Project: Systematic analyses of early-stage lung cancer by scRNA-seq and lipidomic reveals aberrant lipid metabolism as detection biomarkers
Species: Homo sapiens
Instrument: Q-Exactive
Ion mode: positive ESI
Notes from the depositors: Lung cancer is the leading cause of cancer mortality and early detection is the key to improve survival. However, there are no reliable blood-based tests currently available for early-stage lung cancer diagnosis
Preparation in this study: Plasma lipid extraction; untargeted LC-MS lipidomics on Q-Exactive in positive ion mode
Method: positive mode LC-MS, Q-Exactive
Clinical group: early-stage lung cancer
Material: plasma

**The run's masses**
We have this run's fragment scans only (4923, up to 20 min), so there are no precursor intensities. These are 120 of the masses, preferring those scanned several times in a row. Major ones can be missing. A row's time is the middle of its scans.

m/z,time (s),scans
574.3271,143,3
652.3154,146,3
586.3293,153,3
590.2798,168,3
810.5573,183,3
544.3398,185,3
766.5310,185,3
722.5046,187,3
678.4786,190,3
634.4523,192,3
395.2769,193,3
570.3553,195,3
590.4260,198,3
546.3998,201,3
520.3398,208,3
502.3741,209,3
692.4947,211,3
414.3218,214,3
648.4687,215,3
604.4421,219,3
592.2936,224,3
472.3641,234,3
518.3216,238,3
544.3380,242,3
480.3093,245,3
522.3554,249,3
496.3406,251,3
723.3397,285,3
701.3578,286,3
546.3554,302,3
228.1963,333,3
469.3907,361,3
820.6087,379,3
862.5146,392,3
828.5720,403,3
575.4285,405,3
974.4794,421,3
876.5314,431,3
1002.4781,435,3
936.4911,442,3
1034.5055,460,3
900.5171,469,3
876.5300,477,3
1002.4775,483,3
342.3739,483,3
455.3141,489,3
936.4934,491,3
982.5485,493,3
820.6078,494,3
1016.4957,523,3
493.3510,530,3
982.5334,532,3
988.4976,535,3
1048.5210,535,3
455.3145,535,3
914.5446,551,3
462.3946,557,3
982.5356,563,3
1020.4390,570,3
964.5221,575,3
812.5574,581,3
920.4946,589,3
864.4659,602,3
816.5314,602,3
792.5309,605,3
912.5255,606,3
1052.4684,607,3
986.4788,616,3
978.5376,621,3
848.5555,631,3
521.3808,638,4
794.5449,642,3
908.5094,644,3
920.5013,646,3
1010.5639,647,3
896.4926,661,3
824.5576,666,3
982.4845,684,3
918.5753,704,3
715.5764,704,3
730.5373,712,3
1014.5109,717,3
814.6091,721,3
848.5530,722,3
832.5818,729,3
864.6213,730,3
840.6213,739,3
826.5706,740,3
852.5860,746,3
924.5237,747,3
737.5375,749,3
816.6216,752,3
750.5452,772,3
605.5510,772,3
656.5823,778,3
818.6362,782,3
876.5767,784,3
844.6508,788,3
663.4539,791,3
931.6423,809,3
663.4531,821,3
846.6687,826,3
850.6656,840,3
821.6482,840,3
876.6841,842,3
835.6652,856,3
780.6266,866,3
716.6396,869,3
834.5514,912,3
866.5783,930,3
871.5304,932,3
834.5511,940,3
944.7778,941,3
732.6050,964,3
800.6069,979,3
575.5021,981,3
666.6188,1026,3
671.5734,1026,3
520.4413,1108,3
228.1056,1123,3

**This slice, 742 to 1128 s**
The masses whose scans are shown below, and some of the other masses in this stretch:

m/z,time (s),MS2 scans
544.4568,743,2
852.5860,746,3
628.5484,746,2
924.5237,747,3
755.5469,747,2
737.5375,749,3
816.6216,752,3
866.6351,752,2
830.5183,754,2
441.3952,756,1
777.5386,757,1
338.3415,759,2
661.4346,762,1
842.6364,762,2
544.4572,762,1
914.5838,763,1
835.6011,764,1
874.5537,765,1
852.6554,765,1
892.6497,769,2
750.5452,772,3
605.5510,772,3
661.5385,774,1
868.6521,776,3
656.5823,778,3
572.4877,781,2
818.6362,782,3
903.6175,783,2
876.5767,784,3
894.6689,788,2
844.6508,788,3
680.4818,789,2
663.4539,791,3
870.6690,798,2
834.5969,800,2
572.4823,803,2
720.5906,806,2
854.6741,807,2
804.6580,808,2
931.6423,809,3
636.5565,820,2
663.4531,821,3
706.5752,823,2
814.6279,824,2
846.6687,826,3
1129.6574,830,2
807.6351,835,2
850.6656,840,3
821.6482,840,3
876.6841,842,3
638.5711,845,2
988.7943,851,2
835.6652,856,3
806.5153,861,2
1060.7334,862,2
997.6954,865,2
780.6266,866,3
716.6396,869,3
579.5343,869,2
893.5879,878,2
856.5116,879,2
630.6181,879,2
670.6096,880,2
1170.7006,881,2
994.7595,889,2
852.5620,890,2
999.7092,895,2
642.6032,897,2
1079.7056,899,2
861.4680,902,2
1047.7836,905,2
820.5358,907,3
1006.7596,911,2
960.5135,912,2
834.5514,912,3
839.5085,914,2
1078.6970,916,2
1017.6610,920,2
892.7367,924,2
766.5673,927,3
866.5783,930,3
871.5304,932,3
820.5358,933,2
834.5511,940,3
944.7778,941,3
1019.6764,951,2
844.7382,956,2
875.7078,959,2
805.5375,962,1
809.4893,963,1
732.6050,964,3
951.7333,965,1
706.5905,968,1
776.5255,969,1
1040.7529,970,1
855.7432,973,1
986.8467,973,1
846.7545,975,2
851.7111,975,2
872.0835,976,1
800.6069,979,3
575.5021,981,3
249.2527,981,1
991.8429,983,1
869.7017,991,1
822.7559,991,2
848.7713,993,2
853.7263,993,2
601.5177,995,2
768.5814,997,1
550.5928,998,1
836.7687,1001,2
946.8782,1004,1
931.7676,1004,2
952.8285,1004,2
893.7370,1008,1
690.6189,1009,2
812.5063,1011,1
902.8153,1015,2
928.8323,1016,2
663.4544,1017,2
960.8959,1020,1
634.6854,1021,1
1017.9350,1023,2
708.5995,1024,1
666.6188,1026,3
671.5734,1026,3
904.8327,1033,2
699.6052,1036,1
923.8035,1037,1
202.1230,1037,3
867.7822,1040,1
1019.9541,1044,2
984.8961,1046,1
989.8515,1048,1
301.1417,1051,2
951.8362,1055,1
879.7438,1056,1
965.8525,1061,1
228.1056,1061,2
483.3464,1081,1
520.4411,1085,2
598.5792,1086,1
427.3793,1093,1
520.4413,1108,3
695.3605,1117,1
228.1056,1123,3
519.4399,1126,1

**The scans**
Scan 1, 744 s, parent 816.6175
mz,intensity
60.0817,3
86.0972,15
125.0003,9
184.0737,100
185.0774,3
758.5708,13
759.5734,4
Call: Tentative composition C45H87NO9P+.
Annotated peaks:
86.0972 C5H12N+
125.0003 C2H6O4P+
184.0737 C5H15NO4P+
758.5708 C42H81NO8P+ loss of C3H6O

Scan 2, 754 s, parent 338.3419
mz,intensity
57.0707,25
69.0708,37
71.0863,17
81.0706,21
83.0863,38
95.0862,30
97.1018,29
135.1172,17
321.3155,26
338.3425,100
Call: C22H44NO+; most likely C22H43NO as [M+H]+. No structure assigned. (p = 0.88). Likely class: Fatty Acyls.
Annotated peaks:
57.0707 C4H9+
69.0708 C5H9+
71.0863 C5H11+
81.0706 C6H9+
83.0863 C6H11+
95.0862 C7H11+
97.1018 C7H13+
135.1172 C10H15+
321.3155 C22H41O+ loss of NH3
338.3425 precursor

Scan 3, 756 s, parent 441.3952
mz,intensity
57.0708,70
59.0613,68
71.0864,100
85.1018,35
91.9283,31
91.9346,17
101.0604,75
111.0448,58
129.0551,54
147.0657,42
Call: Low-mass fragments fit 85.1018 C6H13+, 71.0864 C5H11+, 59.0613 C2H7N2+, 57.0708 C4H9+. Formula: undetermined. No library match.

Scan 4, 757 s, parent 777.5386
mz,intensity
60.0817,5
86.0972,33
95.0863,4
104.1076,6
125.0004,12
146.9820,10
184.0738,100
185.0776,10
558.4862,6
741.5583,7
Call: Low-mass fragments fit 104.1076 C5H14NO+, 86.0972 C5H12N+. Formula: undetermined. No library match.

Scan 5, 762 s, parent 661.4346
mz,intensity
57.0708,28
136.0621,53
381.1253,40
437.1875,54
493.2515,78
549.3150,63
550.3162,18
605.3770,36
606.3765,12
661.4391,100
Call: Tentative composition C42H62O4P+. (p = 0.63).
Annotated peaks:
57.0708 C4H9+
381.1253 C22H22O4P+
437.1875 C26H30O4P+
493.2515 C30H38O4P+
549.3150 C34H46O4P+
605.3770 C38H54O4P+ loss of C4H8
661.4391 precursor
Candidates for C42H61O4P [M+H]+, with the chance of each:
CC(C)(C)c1ccc(OP2(=O)Oc3c(cc(C(C)(C)C)cc3C(C)(C)C)-c3cc(C(C)(C)C)cc(C(C)(C)C)c3O2)c(C(C)(C)C)c1 (in silico) (0.15)
other (0.85)

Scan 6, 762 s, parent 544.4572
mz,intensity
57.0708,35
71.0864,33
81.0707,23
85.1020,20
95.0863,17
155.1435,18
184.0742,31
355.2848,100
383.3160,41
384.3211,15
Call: Formula candidates: C31H62NO6+ 0.75. Assuming C31H62NO6+: fragments: 383.3160 C23H43O4+, 355.2848 C21H39O4+, 155.1435 C10H19O+, 95.0863 C7H11+, 85.1020 C6H13+, 81.0707 C6H9+, 71.0864 C5H11+, 57.0708 C4H9+. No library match.

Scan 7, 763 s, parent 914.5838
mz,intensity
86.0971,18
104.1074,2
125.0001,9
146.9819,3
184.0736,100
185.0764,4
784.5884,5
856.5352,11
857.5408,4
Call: Tentatively the lipid PC 44:10;O2 (C52H84NO10P, [M+H]+). (p = 0.67).
Annotated peaks:
86.0971 C5H12N+
125.0001 C2H6O4P+
184.0736 C5H15NO4P+
856.5352 C49H77O10P+•

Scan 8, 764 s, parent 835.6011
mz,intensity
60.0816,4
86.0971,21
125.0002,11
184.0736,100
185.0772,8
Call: Probably PC 40:6, C48H84NO8P, as [M+H]+. The selected precursor is its M+1 isotope peak. (p = 0.78)

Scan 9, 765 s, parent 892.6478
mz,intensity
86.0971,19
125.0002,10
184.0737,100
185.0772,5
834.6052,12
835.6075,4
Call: Tentative composition C51H91NO9P+.
Annotated peaks:
86.0971 C5H12N+
125.0002 C2H6O4P+
184.0737 C5H15NO4P+
834.6052 C48H85NO8P+ loss of C3H6O

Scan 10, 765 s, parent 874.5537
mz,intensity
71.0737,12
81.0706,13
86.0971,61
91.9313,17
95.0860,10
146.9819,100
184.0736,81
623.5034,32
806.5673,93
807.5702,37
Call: Low-mass fragments fit 95.0860 C7H11+, 86.0971 C5H12N+, 81.0706 C6H9+. Formula: undetermined. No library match.

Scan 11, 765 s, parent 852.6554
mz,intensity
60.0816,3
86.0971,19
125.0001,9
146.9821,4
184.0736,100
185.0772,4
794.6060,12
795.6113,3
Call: Tentative composition C49H91NO8P+.
Annotated peaks:
86.0971 C5H12N+
125.0001 C2H6O4P+
184.0736 C5H15NO4P+
794.6060 C46H85NO7P+ loss of C3H6O

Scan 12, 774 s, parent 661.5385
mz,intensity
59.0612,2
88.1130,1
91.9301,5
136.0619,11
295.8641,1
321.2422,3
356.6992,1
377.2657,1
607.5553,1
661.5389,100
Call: Tentative composition C39H74NaO6+. This scan alone may not settle the call.

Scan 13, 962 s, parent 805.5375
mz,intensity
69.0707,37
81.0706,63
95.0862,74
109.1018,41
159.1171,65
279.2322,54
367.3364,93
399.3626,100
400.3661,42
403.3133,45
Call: Low-mass fragments fit 109.1018 C8H13+, 95.0862 C7H11+, 81.0706 C6H9+, 69.0707 C5H9+. Formula: undetermined. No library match.

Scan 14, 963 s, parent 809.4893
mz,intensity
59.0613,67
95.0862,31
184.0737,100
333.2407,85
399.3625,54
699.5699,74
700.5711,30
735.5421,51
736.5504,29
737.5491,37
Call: Low-mass fragments fit 95.0862 C7H11+, 59.0613 C2H7N2+. Formula: undetermined. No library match.

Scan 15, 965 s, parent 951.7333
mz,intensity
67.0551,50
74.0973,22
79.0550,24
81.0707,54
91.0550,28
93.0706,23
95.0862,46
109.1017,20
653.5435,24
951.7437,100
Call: Tentative composition C61H100NaO6+.
Annotated peaks:
67.0551 C5H7+
79.0550 C6H7+
81.0707 C6H9+
91.0550 C7H7+
93.0706 C7H9+
95.0862 C7H11+
109.1017 C8H13+
951.7437 precursor

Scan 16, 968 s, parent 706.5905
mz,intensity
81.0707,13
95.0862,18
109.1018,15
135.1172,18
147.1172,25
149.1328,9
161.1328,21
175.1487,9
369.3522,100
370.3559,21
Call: Low-mass fragments fit 147.1172 C11H15+, 135.1172 C10H15+, 109.1018 C8H13+, 95.0862 C7H11+, 81.0707 C6H9+. Formula candidates: C50H76NO+ 0.12. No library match.

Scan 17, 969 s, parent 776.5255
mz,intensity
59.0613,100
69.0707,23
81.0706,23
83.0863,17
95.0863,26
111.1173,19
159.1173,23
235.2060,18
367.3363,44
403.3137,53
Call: Low-mass fragments fit 159.1173 C12H15+, 111.1173 C8H15+, 95.0863 C7H11+, 83.0863 C6H11+, 81.0706 C6H9+, 69.0707 C5H9+, 59.0613 C2H7N2+. Formula: undetermined. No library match.

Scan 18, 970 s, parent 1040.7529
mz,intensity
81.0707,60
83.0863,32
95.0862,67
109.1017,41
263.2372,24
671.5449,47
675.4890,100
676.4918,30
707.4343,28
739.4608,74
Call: Low-mass fragments fit 109.1017 C8H13+, 95.0862 C7H11+, 83.0863 C6H11+, 81.0707 C6H9+. Formula: undetermined. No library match.

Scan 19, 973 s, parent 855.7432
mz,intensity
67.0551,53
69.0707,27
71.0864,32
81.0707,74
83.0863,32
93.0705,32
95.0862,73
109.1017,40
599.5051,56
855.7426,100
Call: Low-mass fragments fit 109.1017 C8H13+, 95.0862 C7H11+, 93.0705 C7H9+, 83.0863 C6H11+, 81.0707 C6H9+, 71.0864 C5H11+, 69.0707 C5H9+, 67.0551 C5H7+. Formula: undetermined. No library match.

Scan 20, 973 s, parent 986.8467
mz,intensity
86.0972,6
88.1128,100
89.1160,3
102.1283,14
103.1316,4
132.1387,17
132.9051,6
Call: Low-mass fragments fit 132.1387 C7H18NO+, 102.1283 C6H16N+, 88.1128 C5H14N+, 86.0972 C5H12N+. Formula: undetermined. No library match.

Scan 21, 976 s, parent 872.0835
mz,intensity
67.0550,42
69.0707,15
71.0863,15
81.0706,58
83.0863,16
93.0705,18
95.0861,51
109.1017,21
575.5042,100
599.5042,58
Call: Low-mass fragments fit 109.1017 C8H13+, 95.0861 C7H11+, 93.0705 C7H9+, 83.0863 C6H11+, 81.0706 C6H9+, 71.0863 C5H11+, 69.0707 C5H9+, 67.0550 C5H7+. Formula: undetermined. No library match.

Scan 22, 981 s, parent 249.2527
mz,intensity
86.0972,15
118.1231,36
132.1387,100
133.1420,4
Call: Low-mass fragments fit 132.1387 C7H18NO+, 118.1231 C6H16NO+. Formula: undetermined. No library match.

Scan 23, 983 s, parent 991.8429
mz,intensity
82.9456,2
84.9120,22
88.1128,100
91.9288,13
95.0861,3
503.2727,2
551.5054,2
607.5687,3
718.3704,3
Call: Tentative composition C63H111N2O6+. Another ion of the same compound would help confirm this. (p = 0.90).
Annotated peaks:
88.1128 C5H14N+

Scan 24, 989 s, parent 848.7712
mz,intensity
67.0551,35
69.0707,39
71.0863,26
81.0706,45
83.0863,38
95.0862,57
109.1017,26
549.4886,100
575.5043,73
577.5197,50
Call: [M+NH4]+ of TG 50:2, C53H98O6 (rule-based lipid annotation).
Annotated peaks:
67.0551 C5H7+
69.0707 C5H9+
71.0863 C5H11+
81.0706 C6H9+
83.0863 C6H11+
95.0862 C7H11+
109.1017 C8H13+
549.4886 C35H65O4+
575.5043 C37H67O4+
577.5197 C37H69O4+

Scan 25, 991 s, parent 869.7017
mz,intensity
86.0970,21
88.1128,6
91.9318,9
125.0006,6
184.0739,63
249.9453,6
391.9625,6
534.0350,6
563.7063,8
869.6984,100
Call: Appears at about the same time as scan 24, and together they fit one molecule, C53H98O6, as [M+NH4]+ there and [M+K]+ here. Going by this scan only: Low-mass fragments fit 88.1128 C5H14N+, 86.0970 C5H12N+. Formula: undetermined. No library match.

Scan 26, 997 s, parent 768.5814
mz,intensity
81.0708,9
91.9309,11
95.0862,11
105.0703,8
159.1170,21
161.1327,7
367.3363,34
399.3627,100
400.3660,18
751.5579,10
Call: Low-mass fragments fit 105.0703 C8H9+, 95.0862 C7H11+, 81.0708 C6H9+. Formula: undetermined. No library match.

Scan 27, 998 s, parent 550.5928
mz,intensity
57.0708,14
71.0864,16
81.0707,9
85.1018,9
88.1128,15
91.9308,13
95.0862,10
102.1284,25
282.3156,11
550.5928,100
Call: Tentative composition C37H76NO+. (p = 0.54).
Annotated peaks:
57.0708 C4H9+
71.0864 C5H11+
81.0707 C6H9+
85.1018 C6H13+
88.1128 C5H14N+
95.0862 C7H11+
102.1284 C6H16N+
282.3156 C19H40N+
550.5928 precursor
Candidates for C37H75NO [M+H]+, with the chance of each:
heptatriacontanamide, CCCCCCCCCCCCCCCCCCCCCCCCCCCCCCCCCCCCC(N)=O (0.15)
other (0.85)

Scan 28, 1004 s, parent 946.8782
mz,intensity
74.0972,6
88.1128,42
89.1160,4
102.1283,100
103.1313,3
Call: Tentative composition C60H116NO6+. (p = 0.83)

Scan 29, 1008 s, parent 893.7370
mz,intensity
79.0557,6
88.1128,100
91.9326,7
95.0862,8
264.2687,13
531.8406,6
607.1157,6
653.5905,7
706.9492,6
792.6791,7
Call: Low-mass fragments fit 95.0862 C7H11+, 88.1128 C5H14N+, 79.0557 C6H7+. Formula: undetermined. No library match.

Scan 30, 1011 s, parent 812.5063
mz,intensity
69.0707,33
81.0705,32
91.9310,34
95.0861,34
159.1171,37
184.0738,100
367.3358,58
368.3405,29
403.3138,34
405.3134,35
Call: Low-mass fragments fit 95.0861 C7H11+, 81.0705 C6H9+, 69.0707 C5H9+. Formula: undetermined. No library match.

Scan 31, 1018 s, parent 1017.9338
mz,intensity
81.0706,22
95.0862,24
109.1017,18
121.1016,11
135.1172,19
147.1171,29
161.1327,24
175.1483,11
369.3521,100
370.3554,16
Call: Low-mass fragments fit 135.1172 C10H15+, 121.1016 C9H13+, 109.1017 C8H13+, 95.0862 C7H11+, 81.0706 C6H9+. Formula: undetermined. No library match.

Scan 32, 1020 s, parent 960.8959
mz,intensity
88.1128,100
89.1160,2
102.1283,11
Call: Tentative composition C61H118NO6+. This spectrum alone may not be enough to confirm it. (p = 0.68)

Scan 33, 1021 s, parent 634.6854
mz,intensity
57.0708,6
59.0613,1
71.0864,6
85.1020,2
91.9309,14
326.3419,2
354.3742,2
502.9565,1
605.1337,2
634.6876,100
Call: Low-mass fragments fit 85.1020 C6H13+, 71.0864 C5H11+, 59.0613 C2H7N2+, 57.0708 C4H9+. Formula: undetermined. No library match.

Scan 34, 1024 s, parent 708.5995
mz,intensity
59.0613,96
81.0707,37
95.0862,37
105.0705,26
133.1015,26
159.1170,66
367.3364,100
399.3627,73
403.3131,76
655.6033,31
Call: Tentative composition C44H83ClNO3+. (p = 0.86).
Annotated peaks:
81.0707 C6H9+
95.0862 C7H11+
105.0705 C8H9+
133.1015 C10H13+
159.1170 C12H15+
367.3364 C27H43+

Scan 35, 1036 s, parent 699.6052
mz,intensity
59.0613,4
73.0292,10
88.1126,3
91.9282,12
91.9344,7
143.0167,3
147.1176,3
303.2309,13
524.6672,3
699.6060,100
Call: [M+Na]+ of C47H80O2; a weak lead is SE 29:1/18:2, CCCCCC=CCC=CCCCCCCCC(=O)OC1CCC2(C)C(=CCC3C2CCC2(C)C(C(C)CCC(CC)C(C)C)CCC32)C1 or something close to it. (p = 0.68).
Annotated peaks:
73.0292 C3H5O2+
147.1176 C11H15+
303.2309 C18H32NaO2+
699.6060 precursor
Candidates for C47H80O2 [M+Na]+, with the chance of each:
SE 29:1/18:2, CCCCCC=CCC=CCCCCCCCC(=O)OC1CCC2(C)C(=CCC3C2CCC2(C)C(C(C)CCC(CC)C(C)C)CCC32)C1 (0.39)
CCCCCC=CCC=CCCCCCCCC(=O)OC1CCC2(C)C3CCC4(C)C(CCC4C(C)CCC(C)C(C)C)C3=CCC2C1C (in silico) (0.04)
other (0.57)

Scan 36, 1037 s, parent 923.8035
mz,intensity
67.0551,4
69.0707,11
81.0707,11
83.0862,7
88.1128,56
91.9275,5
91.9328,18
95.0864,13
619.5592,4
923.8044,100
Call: Tentative composition C58H108NaO6+. This scan alone may not settle the call.

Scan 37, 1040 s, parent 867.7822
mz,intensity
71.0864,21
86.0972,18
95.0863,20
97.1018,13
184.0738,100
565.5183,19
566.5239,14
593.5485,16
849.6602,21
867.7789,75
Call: Low-mass fragments fit 97.1018 C7H13+, 95.0863 C7H11+, 86.0972 C5H12N+, 71.0864 C5H11+. Formula: undetermined. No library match.

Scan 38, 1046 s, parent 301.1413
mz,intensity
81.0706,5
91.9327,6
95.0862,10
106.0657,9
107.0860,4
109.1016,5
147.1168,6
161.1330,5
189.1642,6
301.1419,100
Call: Tentative composition C16H22NaO4+. (p = 0.76).
Annotated peaks:
81.0706 C6H9+
95.0862 C7H11+
107.0860 C8H11+
109.1016 C8H13+
147.1168 C11H15+
161.1330 C12H17+
189.1642 C14H21+
301.1419 precursor

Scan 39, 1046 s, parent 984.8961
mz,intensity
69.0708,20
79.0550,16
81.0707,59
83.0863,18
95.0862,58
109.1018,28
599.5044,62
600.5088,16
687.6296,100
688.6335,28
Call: Level 3: TG 60:4 | C63H114O6 | [M+NH4]+. Only the total of carbons and double bonds is known.
Annotated peaks:
69.0708 C5H9+
79.0550 C6H7+
81.0707 C6H9+
83.0863 C6H11+
95.0862 C7H11+
109.1018 C8H13+
599.5044 C39H67O4+
687.6296 C45H83O4+

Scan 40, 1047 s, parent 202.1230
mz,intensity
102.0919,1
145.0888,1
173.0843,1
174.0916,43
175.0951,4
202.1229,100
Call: [M+H]+ of C13H15NO; best candidate, uncertain: 6-ethoxy-2,4-dimethylquinoline, CCOc1ccc2nc(C)cc(C)c2c1. (p = 0.66).
Annotated peaks:
174.0916 C11H12NO+ loss of C2H4
202.1229 precursor
Candidates for C13H15NO [M+H]+, with the chance of each:
6-ethoxy-2,4-dimethylquinoline, CCOc1ccc2nc(C)cc(C)c2c1 (0.66)
other (0.34)

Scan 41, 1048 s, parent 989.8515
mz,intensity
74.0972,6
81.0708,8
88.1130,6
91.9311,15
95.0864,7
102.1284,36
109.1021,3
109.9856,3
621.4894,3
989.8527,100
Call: Appears at about the same time as scan 39, and the two masses fit one molecule, C63H114O6, as [M+NH4]+ there and [M+Na]+ here. So this ion is probably C63H114NaO6+.

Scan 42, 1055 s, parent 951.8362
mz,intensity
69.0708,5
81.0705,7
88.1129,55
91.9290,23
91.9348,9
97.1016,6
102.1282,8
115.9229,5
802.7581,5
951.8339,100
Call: Composition C60H112NaO6+; not identified further. Another ion of the same compound would help confirm this.

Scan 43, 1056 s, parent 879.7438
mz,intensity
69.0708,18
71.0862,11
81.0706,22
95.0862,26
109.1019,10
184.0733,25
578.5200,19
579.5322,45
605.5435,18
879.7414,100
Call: Low-mass fragments fit 109.1019 C8H13+, 95.0862 C7H11+, 81.0706 C6H9+, 71.0862 C5H11+, 69.0708 C5H9+. Formula: undetermined. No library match.

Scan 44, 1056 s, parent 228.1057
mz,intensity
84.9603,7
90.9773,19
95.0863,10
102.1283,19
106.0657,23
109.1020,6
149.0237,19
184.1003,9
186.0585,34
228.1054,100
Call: Tentative composition C11H18NO2S+. This spectrum alone may not be enough to confirm it.

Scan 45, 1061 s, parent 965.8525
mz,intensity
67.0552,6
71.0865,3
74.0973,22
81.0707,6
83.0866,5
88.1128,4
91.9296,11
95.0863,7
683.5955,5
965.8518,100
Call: Composition C61H114NaO6+; not identified further. Another ion of the same compound would help confirm this. (p = 0.95).
Annotated peaks:
67.0552 C5H7+
71.0865 C5H11+
81.0707 C6H9+
83.0866 C6H11+
95.0863 C7H11+
683.5955 C43H80NaO4+
965.8518 precursor

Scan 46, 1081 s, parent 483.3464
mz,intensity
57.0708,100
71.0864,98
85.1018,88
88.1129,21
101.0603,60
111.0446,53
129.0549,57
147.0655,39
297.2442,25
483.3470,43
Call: C29H48NaO4+; most likely C29H48O4 as [M+Na]+. No structure assigned. Another ion of the same compound would help confirm this. (p = 0.74).
Annotated peaks:
57.0708 C4H9+
71.0864 C5H11+
85.1018 C6H13+
101.0603 C5H9O2+
111.0446 C6H7O2+
129.0549 C6H9O3+
147.0655 C6H11O4+
297.2442 C18H33O3+
483.3470 precursor

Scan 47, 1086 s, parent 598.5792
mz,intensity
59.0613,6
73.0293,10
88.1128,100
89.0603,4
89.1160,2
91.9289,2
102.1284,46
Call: Tentative composition C37H76NO4+. (p = 0.62).
Annotated peaks:
73.0293 C3H5O2+

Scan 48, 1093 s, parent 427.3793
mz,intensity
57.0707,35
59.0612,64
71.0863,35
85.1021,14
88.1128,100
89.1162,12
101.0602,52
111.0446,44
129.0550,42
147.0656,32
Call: Tentative composition C26H51O4+. This scan alone may not settle the call. (p = 0.83).
Annotated peaks:
57.0707 C4H9+
71.0863 C5H11+
85.1021 C6H13+
101.0602 C5H9O2+
111.0446 C6H7O2+
129.0550 C6H9O3+
147.0656 C6H11O4+
Candidates for C26H50O4 [M+H]+, with the chance of each:
bis(8-methylnonyl) hexanedioate, CC(C)CCCCCCCOC(=O)CCCCC(=O)OCCCCCCCC(C)C (0.09)
didecyl hexanedioate, CCCCCCCCCCOC(=O)CCCCC(=O)OCCCCCCCCCC (0.04)
bis(2-propylheptyl) hexanedioate, CCCCCC(CCC)COC(=O)CCCCC(=O)OCC(CCC)CCCCC (0.03)
other (0.84)

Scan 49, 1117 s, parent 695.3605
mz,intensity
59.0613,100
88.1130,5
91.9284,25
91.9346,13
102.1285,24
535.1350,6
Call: Low-mass fragments fit 102.1285 C6H16N+, 88.1130 C5H14N+, 59.0613 C2H7N2+. Formula: undetermined. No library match.

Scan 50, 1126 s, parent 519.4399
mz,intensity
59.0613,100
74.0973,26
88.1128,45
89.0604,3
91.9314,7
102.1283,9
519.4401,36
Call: Composition C31H60NaO4+; not identified further. Another ion of the same compound would help confirm this. Much of the strong signal is not assigned to this ion.

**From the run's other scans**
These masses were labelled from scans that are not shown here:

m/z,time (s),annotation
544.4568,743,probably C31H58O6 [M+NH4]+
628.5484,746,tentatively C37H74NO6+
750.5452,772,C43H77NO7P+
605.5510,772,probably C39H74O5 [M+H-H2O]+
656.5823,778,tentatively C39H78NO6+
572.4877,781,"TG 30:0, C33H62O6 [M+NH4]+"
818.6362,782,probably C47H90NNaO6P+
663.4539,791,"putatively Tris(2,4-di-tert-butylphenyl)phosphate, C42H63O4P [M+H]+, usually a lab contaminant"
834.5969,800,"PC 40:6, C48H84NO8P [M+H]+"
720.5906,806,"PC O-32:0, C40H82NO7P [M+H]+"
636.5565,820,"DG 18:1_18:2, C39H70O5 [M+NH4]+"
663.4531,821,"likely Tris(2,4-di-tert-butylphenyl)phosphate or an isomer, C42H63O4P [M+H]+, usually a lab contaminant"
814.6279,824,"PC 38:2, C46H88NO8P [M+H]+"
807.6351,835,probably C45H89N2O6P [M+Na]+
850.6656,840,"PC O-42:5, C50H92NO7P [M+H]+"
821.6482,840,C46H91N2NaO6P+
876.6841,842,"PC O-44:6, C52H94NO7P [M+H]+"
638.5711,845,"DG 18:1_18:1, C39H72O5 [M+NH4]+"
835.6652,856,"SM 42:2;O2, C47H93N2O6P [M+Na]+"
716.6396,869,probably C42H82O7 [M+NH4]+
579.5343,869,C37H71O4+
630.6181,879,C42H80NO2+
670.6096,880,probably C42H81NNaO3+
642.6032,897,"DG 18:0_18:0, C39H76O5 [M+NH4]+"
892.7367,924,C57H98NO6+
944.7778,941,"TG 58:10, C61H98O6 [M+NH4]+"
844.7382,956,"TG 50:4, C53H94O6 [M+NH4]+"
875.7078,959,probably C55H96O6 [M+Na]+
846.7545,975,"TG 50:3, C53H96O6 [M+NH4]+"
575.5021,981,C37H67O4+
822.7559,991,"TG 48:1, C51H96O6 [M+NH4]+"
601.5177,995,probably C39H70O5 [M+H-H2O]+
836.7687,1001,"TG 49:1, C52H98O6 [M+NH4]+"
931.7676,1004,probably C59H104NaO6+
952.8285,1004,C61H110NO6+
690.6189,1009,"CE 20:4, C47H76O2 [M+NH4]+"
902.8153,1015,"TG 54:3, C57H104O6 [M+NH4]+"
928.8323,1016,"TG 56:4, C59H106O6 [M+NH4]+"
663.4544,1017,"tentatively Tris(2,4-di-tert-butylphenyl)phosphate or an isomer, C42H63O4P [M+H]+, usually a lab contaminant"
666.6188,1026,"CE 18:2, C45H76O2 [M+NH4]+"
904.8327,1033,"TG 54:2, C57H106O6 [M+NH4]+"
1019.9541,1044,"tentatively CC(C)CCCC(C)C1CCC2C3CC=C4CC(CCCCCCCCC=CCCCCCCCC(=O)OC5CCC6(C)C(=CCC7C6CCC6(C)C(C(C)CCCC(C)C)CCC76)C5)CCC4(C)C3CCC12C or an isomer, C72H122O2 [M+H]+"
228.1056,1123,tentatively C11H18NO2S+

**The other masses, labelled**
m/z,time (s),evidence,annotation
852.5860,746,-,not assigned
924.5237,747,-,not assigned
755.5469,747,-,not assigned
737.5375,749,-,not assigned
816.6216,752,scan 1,tentatively C45H87NO9P+
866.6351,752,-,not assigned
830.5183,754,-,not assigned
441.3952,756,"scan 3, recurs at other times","not assigned (perhaps background, or a peak's tail)"
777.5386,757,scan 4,not assigned
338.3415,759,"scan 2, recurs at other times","probably C22H43NO [M+H]+ (perhaps background, or a peak's tail)"
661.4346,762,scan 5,tentatively C42H62O4P+
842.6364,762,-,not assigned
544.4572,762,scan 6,not assigned
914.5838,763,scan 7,"tentatively PC 44:10;O2, C52H84NO10P [M+H]+"
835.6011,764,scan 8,perhaps an isotope peak of C48H85NO8P+
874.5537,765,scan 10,not assigned
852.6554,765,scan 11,tentatively C49H91NO8P+
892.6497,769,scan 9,tentatively C51H91NO9P+
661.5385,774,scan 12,tentatively C39H74NaO6+
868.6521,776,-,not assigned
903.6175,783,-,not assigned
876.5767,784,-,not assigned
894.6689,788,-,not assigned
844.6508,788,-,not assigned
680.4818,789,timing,"probably [M+NH4]+ of the molecule that gives 663.4539 (putatively Tris(2,4-di-tert-butylphenyl)phosphate), usually a lab contaminant"
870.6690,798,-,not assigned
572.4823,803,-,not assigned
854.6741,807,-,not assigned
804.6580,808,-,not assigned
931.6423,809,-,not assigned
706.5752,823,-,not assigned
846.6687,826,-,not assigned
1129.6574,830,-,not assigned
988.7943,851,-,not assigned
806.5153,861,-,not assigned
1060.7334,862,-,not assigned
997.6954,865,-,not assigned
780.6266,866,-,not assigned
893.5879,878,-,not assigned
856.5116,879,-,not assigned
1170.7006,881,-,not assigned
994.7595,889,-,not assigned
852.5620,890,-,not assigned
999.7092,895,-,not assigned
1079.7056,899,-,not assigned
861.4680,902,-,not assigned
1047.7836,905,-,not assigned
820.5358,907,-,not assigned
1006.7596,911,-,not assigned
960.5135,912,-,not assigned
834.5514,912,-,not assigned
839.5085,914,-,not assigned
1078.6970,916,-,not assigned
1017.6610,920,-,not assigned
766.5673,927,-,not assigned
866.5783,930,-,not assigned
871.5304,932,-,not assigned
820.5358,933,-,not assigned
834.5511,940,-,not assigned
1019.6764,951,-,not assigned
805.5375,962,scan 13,not assigned
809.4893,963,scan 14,not assigned
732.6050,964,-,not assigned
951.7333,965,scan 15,tentatively C61H100NaO6+
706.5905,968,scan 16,not assigned
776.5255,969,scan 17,not assigned
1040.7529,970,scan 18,not assigned
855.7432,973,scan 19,not assigned
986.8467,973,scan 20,not assigned
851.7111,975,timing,probably [M+Na]+ of the molecule that gives 846.7545 (TG 50:3)
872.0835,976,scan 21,not assigned
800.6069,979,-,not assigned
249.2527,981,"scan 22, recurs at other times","not assigned (perhaps background, or a peak's tail)"
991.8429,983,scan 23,tentatively C63H111N2O6+
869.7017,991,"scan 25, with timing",probably [M+K]+ of the molecule that gives 848.7713 (TG 50:2)
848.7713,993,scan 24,"TG 50:2, C53H98O6 [M+NH4]+"
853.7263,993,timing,probably [M+Na]+ of the molecule that gives 848.7713 (TG 50:2)
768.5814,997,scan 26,not assigned
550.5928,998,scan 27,tentatively C37H76NO+
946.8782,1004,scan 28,tentatively C60H116NO6+
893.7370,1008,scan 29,not assigned
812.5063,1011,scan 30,not assigned
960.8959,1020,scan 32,tentatively C61H118NO6+
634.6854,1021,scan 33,not assigned
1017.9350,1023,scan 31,not assigned
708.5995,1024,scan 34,tentatively C44H83ClNO3+
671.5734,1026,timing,probably [M+Na]+ of the molecule that gives 666.6188 (CE 18:2)
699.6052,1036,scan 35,"tentatively SE 29:1/18:2 or an isomer, C47H80O2 [M+Na]+"
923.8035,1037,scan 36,tentatively C58H108NaO6+
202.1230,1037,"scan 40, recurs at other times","tentatively 6-ethoxy-2,4-dimethylquinoline, C13H15NO [M+H]+ (perhaps background, or a peak's tail)"
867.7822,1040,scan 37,not assigned
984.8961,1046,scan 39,"TG 60:4, C63H114O6 [M+NH4]+"
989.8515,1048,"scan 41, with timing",probably [M+Na]+ of the molecule that gives 984.8961 (TG 60:4)
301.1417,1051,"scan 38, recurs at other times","tentatively C16H22NaO4+ (perhaps background, or a peak's tail)"
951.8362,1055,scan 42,probably C60H112NaO6+
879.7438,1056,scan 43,not assigned
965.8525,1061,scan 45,probably C61H114NaO6+
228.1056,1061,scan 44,tentatively C11H18NO2S+
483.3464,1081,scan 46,probably C29H48O4 [M+Na]+
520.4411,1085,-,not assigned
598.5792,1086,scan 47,tentatively C37H76NO4+
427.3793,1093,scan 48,tentatively C26H51O4+
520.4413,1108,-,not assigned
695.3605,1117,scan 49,not assigned
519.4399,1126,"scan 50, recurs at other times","probably C31H60NaO4+ (the spectrum may be mixed) (perhaps background, or a peak's tail)"

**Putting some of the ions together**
- At 791 s, 2 masses probably come from one molecule, putatively Tris(2,4-di-tert-butylphenyl)phosphate (C42H63O4P), usually a lab contaminant: 663.4539 [M+H]+ and 680.4818 [M+NH4]+.
- At 975 s, 2 masses probably come from one molecule, TG 50:3 (C53H96O6): 846.7545 [M+NH4]+ and 851.7111 [M+Na]+.
- At 993 s, 3 masses probably come from one molecule, TG 50:2 (C53H98O6): 848.7713 [M+NH4]+, 853.7263 [M+Na]+ and 869.7017 [M+K]+.
- At 1026 s, 2 masses probably come from one molecule, CE 18:2 (C45H76O2): 666.6188 [M+NH4]+ and 671.5734 [M+Na]+.
- At 1046 s, 2 masses probably come from one molecule, TG 60:4 (C63H114O6): 984.8961 [M+NH4]+ and 989.8515 [M+Na]+.